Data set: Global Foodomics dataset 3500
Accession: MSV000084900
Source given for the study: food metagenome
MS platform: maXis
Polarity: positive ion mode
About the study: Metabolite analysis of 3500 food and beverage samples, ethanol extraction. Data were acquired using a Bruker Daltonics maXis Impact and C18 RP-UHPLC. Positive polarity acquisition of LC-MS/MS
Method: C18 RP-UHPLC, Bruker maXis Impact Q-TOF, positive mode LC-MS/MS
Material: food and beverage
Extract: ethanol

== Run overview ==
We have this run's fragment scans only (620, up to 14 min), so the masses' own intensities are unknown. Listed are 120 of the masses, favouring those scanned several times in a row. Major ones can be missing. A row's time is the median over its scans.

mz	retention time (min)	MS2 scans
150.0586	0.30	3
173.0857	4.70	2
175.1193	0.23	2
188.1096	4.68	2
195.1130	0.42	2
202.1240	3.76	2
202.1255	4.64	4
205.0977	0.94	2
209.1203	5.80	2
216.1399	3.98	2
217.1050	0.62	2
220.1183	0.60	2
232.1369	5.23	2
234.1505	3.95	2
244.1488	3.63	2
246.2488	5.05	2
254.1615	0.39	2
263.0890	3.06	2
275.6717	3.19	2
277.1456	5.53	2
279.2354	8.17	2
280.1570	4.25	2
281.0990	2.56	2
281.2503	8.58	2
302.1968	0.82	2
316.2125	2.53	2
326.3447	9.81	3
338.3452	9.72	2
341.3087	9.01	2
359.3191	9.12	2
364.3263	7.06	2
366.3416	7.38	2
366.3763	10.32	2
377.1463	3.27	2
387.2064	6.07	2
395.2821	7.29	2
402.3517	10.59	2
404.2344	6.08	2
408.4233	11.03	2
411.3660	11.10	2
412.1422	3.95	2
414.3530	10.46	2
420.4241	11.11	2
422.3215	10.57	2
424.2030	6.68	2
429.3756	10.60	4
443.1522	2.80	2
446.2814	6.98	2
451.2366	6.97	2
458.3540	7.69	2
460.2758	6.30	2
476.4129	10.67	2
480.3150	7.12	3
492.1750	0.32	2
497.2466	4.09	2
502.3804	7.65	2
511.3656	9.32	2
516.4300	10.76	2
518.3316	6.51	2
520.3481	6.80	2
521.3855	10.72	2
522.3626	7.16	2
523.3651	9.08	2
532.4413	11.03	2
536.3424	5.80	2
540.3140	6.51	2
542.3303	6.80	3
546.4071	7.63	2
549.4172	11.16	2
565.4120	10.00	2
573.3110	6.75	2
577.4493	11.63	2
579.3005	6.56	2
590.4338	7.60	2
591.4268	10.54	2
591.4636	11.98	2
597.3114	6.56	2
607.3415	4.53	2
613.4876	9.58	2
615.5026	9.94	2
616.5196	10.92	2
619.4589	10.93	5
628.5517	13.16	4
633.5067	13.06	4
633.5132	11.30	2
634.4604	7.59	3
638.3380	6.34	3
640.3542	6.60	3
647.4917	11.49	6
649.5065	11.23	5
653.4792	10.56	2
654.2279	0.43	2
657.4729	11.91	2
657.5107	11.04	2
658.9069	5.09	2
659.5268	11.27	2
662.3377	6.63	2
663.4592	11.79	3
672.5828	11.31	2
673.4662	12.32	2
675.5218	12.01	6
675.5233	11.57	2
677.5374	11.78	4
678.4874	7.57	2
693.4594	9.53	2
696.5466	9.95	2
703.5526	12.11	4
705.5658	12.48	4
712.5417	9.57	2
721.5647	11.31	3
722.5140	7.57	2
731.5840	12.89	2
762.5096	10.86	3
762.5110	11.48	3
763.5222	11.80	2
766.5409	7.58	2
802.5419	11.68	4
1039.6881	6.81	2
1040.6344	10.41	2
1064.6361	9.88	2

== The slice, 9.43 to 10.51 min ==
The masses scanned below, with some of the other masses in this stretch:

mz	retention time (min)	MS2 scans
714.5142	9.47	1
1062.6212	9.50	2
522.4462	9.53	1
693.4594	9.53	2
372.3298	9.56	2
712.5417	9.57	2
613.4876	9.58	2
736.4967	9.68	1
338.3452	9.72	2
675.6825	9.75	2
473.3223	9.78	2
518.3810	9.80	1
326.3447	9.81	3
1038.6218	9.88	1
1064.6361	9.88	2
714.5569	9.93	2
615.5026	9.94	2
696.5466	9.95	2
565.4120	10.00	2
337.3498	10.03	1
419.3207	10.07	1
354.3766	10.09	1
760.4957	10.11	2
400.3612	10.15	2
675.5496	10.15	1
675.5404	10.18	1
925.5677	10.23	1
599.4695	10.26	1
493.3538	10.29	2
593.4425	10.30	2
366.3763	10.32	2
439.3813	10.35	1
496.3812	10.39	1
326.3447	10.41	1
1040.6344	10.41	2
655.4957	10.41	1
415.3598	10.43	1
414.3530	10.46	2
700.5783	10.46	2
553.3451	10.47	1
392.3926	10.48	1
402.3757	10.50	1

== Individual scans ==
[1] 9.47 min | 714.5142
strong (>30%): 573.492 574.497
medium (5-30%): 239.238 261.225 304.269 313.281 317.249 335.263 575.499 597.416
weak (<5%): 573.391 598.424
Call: Ion C39H73NO8P+, likely [M+H]+ of C39H72NO8P; structure open. (p = 0.97). Class: Glycerophospholipids.
Peak formulas, by exact mass:
- 239.238 C16H31O+
- 261.225 C18H29O+
- 317.249 C21H33O2+
- 573.391 C31H58O7P+
- 573.492 C37H65O4+
- 598.424 C33H61NO6P+

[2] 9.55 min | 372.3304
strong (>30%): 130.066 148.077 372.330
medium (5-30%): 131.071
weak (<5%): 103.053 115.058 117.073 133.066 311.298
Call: Ion C25H42NO+, likely [M+H]+ of C25H41NO; structure open. (p = 0.82).
Peak formulas, by exact mass:
- 103.053 C8H7+
- 130.066 C9H8N+
- 133.066 C9H9O+
- 148.077 C9H10NO+
- 372.330 precursor
Chance of each structure for C25H41NO [M+H]+:
- N-hexadecyl-3-phenylprop-2-enamide, CCCCCCCCCCCCCCCCNC(=O)C=Cc1ccccc1: 0.21
- CCCCCCCCCCCCCCCC[N+]([O-])=CC=Cc1ccccc1 (in silico): 0.15
- not listed: 0.64

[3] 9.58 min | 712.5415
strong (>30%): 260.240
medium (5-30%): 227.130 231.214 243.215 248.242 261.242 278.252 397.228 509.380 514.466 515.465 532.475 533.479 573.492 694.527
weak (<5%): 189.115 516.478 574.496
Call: A weak lead: HexCer 34:3;O3, C40H73NO9, [M+H]+. (p = 0.58).
Peak formulas, by exact mass:
- 189.115 C9H17O4+
- 227.130 C12H19O4+
- 260.240 C18H30N+
- 278.252 C18H32NO+
- 397.228 C21H33O7+
- 509.380 C30H53O6+
- 514.466 C34H60NO2+
- 516.478 C34H62NO2+
- 532.475 C34H62NO3+
- 573.492 C37H65O4+
- 694.527 C40H72NO8+ (loss of H2O)

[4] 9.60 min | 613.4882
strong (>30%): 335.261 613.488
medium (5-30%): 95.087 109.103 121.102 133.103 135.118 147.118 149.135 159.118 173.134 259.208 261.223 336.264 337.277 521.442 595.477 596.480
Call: Ion C39H65O5+, likely [M+H]+ of C39H64O5; structure open. (p = 0.95). Class: Glycerolipids.
Peak formulas, by exact mass:
- 95.087 C7H11+
- 109.103 C8H13+
- 121.102 C9H13+
- 133.103 C10H13+
- 135.118 C10H15+
- 147.118 C11H15+
- 149.135 C11H17+
- 159.118 C12H15+
- 173.134 C13H17+
- 259.208 C18H27O+
- 261.223 C18H29O+
- 335.261 C21H35O3+
- 337.277 C21H37O3+
- 521.442 C36H57O2+ (loss of C3H8O3)
- 595.477 C39H63O4+ (loss of H2O)
- 613.488 precursor

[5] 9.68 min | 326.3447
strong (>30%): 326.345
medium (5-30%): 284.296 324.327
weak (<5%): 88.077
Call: Ion C21H44NO+, likely [M+H]+ of C21H43NO; structure open. (p = 0.95). Class: Fatty Acyls.
Peak formulas, by exact mass:
- 88.077 C4H10NO+
- 284.296 C18H38NO+ (loss of C3H6)
- 326.345 precursor
Chance of each structure for C21H43NO [M+H]+:
- N-propyloctadecanamide, CCCCCCCCCCCCCCCCCC(=O)NCCC: 0.12
- N-propan-2-yloctadecanamide, CCCCCCCCCCCCCCCCCC(=O)NC(C)C: 0.06
- not listed: 0.82

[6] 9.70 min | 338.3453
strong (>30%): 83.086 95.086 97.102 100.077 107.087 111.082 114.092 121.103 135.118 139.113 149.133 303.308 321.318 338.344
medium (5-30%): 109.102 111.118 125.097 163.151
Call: A weak lead: FA 22:1 amide, C22H43NO, [M+H]+. (p = 0.98).
Peak formulas, by exact mass:
- 83.086 C6H11+
- 95.086 C7H11+
- 97.102 C7H13+
- 100.077 C5H10NO+
- 107.087 C8H11+
- 109.102 C8H13+
- 111.082 C7H11O+
- 111.118 C8H15+
- 114.092 C6H12NO+
- 121.103 C9H13+
- 125.097 C8H13O+
- 135.118 C10H15+
- 139.113 C9H15O+
- 149.133 C11H17+
- 303.308 C22H39+ (loss of H2O + NH3)
- 321.318 C22H41O+ (loss of NH3)
- 338.344 precursor

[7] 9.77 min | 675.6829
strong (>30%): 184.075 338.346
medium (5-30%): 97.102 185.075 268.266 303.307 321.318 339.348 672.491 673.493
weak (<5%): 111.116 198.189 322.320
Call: Elutes with scan 6, and together they fit one molecule, C22H43NO, as [M+H]+ there and [2M+H]+ here. Going by this scan only: Possibly a dimer of the ion at 338.346. Low-mass fragments fit 97.102 C7H13+. Tentative formulas, best first: C44H87N2O2+, score 0.11. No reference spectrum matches.

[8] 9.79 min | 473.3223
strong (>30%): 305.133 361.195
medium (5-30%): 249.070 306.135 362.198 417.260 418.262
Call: Ion C29H46O3P+, likely [M+H]+ of C29H45O3P; structure open. (p = 0.94). Class: Benzene and substituted derivatives.
Peak formulas, by exact mass:
- 305.133 C17H22O3P+
- 361.195 C21H30O3P+
- 417.260 C25H38O3P+ (loss of C4H8)
Chance of each structure for C29H45O3P [M+H]+:
- CC(C)(C)c1ccc(OP(C)(=O)Oc2ccc(C(C)(C)C)cc2C(C)(C)C)c(C(C)(C)C)c1: 0.25
- bis(2,4-ditert-butylphenyl) methyl phosphite, COP(Oc1ccc(C(C)(C)C)cc1C(C)(C)C)Oc1ccc(C(C)(C)C)cc1C(C)(C)C: 0.14
- Cc1cc(C(C)(C)C)c(OP(O)Oc2ccc(C(C)(C)C)cc2C(C)(C)C)c(C(C)(C)C)c1: 0.11
- not listed: 0.50

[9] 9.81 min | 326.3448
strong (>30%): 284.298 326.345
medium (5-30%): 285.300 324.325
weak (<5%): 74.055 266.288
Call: Tentative composition C21H44NO+. (p = 0.59).
Peak formulas, by exact mass:
- 266.288 C18H36N+ (loss of C3H8O)
- 284.298 C18H38NO+ (loss of C3H6)
- 326.345 precursor
Chance of each structure for C21H43NO [M+H]+:
- 16-methyl-N-propan-2-ylheptadecanamide, CC(C)CCCCCCCCCCCCCCC(=O)NC(C)C: 0.22
- N-propan-2-yloctadecanamide, CCCCCCCCCCCCCCCCCC(=O)NC(C)C: 0.06
- not listed: 0.72

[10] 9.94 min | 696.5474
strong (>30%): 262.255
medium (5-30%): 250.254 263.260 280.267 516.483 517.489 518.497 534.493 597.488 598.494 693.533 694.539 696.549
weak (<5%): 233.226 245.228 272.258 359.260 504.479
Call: A weak lead: HexCer 34:3;O2, C40H73NO8, [M+H]+. (p = 0.64).
Peak formulas, by exact mass:
- 233.226 C17H29+
- 245.228 C18H29+
- 250.254 C17H32N+
- 262.255 C18H32N+
- 272.258 C16H34NO2+
- 280.267 C18H34NO+
- 359.260 C23H35O3+
- 504.479 C33H62NO2+
- 516.483 C34H62NO2+
- 517.489 C31H65O5+
- 518.497 C34H64NO2+
- 534.493 C34H64NO3+
- 597.488 C39H65O4+
- 696.549 precursor

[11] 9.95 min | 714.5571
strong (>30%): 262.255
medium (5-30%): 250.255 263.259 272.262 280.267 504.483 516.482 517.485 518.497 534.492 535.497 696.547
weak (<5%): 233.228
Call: A weak lead: HexCer 34:2;O3, C40H75NO9, [M+H]+. (p = 0.53).
Peak formulas, by exact mass:
- 233.228 C17H29+
- 250.255 C17H32N+
- 262.255 C18H32N+
- 272.262 C16H34NO2+
- 280.267 C18H34NO+
- 504.483 C33H62NO2+
- 516.482 C34H62NO2+
- 518.497 C34H64NO2+
- 534.492 C34H64NO3+
- 696.547 C40H74NO8+ (loss of H2O)

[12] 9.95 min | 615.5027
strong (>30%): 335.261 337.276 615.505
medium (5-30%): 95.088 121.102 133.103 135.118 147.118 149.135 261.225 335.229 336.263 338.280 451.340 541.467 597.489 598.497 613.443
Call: Ion C39H67O5+, likely [M+H]+ of C39H66O5; structure open. (p = 0.95). Class: Glycerolipids.
Peak formulas, by exact mass:
- 121.102 C9H13+
- 133.103 C10H13+
- 135.118 C10H15+
- 147.118 C11H15+
- 261.225 C18H29O+
- 335.261 C21H35O3+
- 337.276 C21H37O3+
- 451.340 C27H47O5+
- 541.467 C36H61O3+ (loss of C3H6O2)
- 597.489 C39H65O4+ (loss of H2O)
- 615.505 precursor

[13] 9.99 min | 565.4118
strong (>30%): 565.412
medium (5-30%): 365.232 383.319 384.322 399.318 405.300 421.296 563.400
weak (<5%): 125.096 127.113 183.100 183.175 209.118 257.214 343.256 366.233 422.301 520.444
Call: Tentative composition C31H58NaO7+.
Peak formulas, by exact mass:
- 127.113 C8H15O+
- 183.100 C8H16NaO3+
- 183.175 C12H23O+
- 257.214 C15H29O3+
- 365.232 C19H34NaO5+
- 405.300 C23H42NaO4+
- 421.296 C23H42NaO5+
- 565.412 precursor

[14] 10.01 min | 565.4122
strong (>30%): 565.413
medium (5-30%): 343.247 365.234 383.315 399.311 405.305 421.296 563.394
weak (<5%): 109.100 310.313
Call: Tentative composition C31H58NaO7+.
Peak formulas, by exact mass:
- 365.234 C19H34NaO5+
- 421.296 C23H42NaO5+
- 565.413 precursor

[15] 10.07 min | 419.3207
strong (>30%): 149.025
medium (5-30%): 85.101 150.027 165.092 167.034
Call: [M+H]+ of C26H42O4; probably Diisononyl phthalate, CC(C)CCCCCCOC(=O)c1ccccc1C(=O)OCCCCCCC(C)C or a near isomer. (p = 0.70).
Peak formulas, by exact mass:
- 85.101 C6H13+
- 149.025 C8H5O3+
- 165.092 C10H13O2+
- 167.034 C8H7O4+
Chance of each structure for C26H42O4 [M+H]+:
- Diisononyl phthalate, CC(C)CCCCCCOC(=O)c1ccccc1C(=O)OCCCCCCC(C)C: 0.43
- Dinonyl phthalate, CCCCCCCCCOC(=O)c1ccccc1C(=O)OCCCCCCCCC: 0.05
- Bis(3,5,5-trimethylhexyl) phthalate, CC(CCOC(=O)c1ccccc1C(=O)OCCC(C)CC(C)(C)C)CC(C)(C)C: 0.04
- not listed: 0.48

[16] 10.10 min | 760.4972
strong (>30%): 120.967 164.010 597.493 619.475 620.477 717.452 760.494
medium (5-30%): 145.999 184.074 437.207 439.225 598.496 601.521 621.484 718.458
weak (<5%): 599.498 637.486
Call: The ion is C41H72NNaO8P+. (p = 0.98). Class: Glycerophospholipids.
Peak formulas, by exact mass:
- 145.999 C2H6NNaO3P+
- 717.452 C39H67NaO8P+ (loss of C2H5N)
- 760.494 precursor

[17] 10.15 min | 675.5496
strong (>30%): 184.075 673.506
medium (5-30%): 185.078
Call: Ion C37H76N2O6P+, likely [M+H]+ of C37H75N2O6P; structure open. (p = 0.98) Class: Sphingolipids.

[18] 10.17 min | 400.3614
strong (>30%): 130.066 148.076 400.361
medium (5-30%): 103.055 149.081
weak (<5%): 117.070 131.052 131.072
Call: Tentative formulas, best first: C27H46NO+, score 0.77; C24H50NOS+, score 0.23. The first would be C27H45NO as [M+H]+. Under C27H46NO+: peaks explained: 148.076 C9H10NO+, 130.066 C9H8N+, 117.070 C9H9+, 103.055 C8H7+. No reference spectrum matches.

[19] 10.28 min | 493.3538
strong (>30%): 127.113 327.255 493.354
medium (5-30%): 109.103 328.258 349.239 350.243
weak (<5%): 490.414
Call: Tentative composition C27H50NaO6+.
Peak formulas, by exact mass:
- 109.103 C8H13+
- 127.113 C8H15O+
- 349.239 C19H34NaO4+
- 493.354 precursor

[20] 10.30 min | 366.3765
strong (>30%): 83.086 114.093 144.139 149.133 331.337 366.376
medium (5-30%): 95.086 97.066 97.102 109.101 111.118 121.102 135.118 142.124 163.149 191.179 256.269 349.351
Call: Probably FA 24:1 amide, C24H47NO, as [M+H]+. (p = 0.72).
Peak formulas, by exact mass:
- 83.086 C6H11+
- 95.086 C7H11+
- 97.066 C6H9O+
- 97.102 C7H13+
- 109.101 C8H13+
- 111.118 C8H15+
- 114.093 C6H12NO+
- 121.102 C9H13+
- 135.118 C10H15+
- 142.124 C8H16NO+
- 144.139 C8H18NO+
- 149.133 C11H17+
- 163.149 C12H19+
- 191.179 C14H23+
- 331.337 C24H43+ (loss of H2O + NH3)
- 349.351 C24H45O+ (loss of NH3)
- 366.376 precursor

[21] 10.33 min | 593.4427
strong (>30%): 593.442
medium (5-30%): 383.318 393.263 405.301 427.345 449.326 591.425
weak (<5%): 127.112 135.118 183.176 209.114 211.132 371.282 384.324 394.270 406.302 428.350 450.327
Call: The ion is C33H62NaO7+. (p = 0.94). Class: Glycerolipids. This scan alone may not settle the call.
Peak formulas, by exact mass:
- 127.112 C8H15O+
- 135.118 C10H15+
- 183.176 C12H23O+
- 209.114 C10H18NaO3+
- 393.263 C21H38NaO5+
- 405.301 C23H42NaO4+
- 449.326 C25H46NaO5+
- 593.442 precursor

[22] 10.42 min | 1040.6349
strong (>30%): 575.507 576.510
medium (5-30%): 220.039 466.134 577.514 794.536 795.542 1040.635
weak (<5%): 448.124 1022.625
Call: Ion C51H95NO18P+, likely [M+H]+ of C51H94NO18P; structure open. (p = 0.82).
Peak formulas, by exact mass:
- 575.507 C37H67O4+
- 1022.625 C51H93NO17P+ (loss of H2O)
- 1040.635 precursor

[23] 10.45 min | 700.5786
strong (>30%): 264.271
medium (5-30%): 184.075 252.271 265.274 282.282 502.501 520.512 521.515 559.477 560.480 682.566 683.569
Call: Level 3: C40H77NO8 | [M+H]+ | HexCer 18:1;O2/16:0 or isomer. Double-bond positions are not determined. (hexosylceramide).
Peak formulas, by exact mass:
- 264.271 C18H34N+
- 282.282 C18H36NO+
- 502.501 C34H64NO+
- 682.566 C40H76NO7+ (loss of H2O)

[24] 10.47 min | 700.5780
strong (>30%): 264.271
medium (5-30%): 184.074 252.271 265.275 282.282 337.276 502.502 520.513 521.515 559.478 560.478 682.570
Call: Lipid: HexCer 18:1;O2/16:0 (C40H77NO8, [M+H]+).
Peak formulas, by exact mass:
- 252.271 C17H34N+
- 264.271 C18H34N+
- 282.282 C18H36NO+
- 337.276 C21H37O3+
- 502.502 C34H64NO+
- 520.513 C34H66NO2+
- 682.570 C40H76NO7+ (loss of H2O)

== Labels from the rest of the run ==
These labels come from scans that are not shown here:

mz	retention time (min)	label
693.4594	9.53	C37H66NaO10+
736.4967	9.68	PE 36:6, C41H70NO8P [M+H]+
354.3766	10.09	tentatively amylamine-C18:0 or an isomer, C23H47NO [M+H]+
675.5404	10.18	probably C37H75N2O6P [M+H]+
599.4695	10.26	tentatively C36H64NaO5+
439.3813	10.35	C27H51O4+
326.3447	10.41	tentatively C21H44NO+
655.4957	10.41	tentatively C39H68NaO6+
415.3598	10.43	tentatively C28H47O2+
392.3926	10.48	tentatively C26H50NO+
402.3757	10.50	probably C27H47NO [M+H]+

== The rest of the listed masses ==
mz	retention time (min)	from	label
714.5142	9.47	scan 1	probably C39H72NO8P [M+H]+
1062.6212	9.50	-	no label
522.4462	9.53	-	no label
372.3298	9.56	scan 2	probably C25H41NO [M+H]+
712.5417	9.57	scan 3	tentatively HexCer 34:3;O3, C40H73NO9 [M+H]+
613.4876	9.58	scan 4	probably C39H64O5 [M+H]+
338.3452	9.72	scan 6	tentatively FA 22:1 amide, C22H43NO [M+H]+, usually a lab contaminant
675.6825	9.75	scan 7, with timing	probably [2M+H]+ of the molecule that gives 338.3452 (tentatively FA 22:1 amide), usually a lab contaminant
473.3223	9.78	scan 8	probably C29H45O3P [M+H]+
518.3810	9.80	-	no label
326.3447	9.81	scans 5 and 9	probably C21H43NO [M+H]+
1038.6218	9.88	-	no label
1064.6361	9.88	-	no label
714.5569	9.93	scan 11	tentatively HexCer 34:2;O3, C40H75NO9 [M+H]+
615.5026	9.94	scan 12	probably C39H66O5 [M+H]+
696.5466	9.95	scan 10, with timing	tentatively HexCer 34:3;O2, C40H73NO8 [M+H]+, though it may just be [M+H-H2O]+ of the molecule that gives 714.5569 (tentatively HexCer 34:2;O3)
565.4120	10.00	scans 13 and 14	tentatively C31H58NaO7+
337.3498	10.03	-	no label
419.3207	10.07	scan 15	likely Diisononyl phthalate or an isomer, C26H42O4 [M+H]+, usually a lab contaminant
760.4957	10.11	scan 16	C41H72NNaO8P+
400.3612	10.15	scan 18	no label
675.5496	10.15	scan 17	probably C37H75N2O6P [M+H]+
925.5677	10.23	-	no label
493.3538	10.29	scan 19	tentatively C27H50NaO6+
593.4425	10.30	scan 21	probably C33H62NaO7+
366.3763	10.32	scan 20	likely FA 24:1 amide, C24H47NO [M+H]+, usually a lab contaminant
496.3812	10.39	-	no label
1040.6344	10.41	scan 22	probably C51H94NO18P [M+H]+
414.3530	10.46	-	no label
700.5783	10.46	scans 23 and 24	HexCer 18:1;O2/16:0, C40H77NO8 [M+H]+
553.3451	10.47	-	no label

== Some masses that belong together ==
- At 9.72 min, 2 masses probably come from one molecule, tentatively FA 22:1 amide (C22H43NO), usually a lab contaminant: 338.3452 [M+H]+ and 675.6825 [2M+H]+.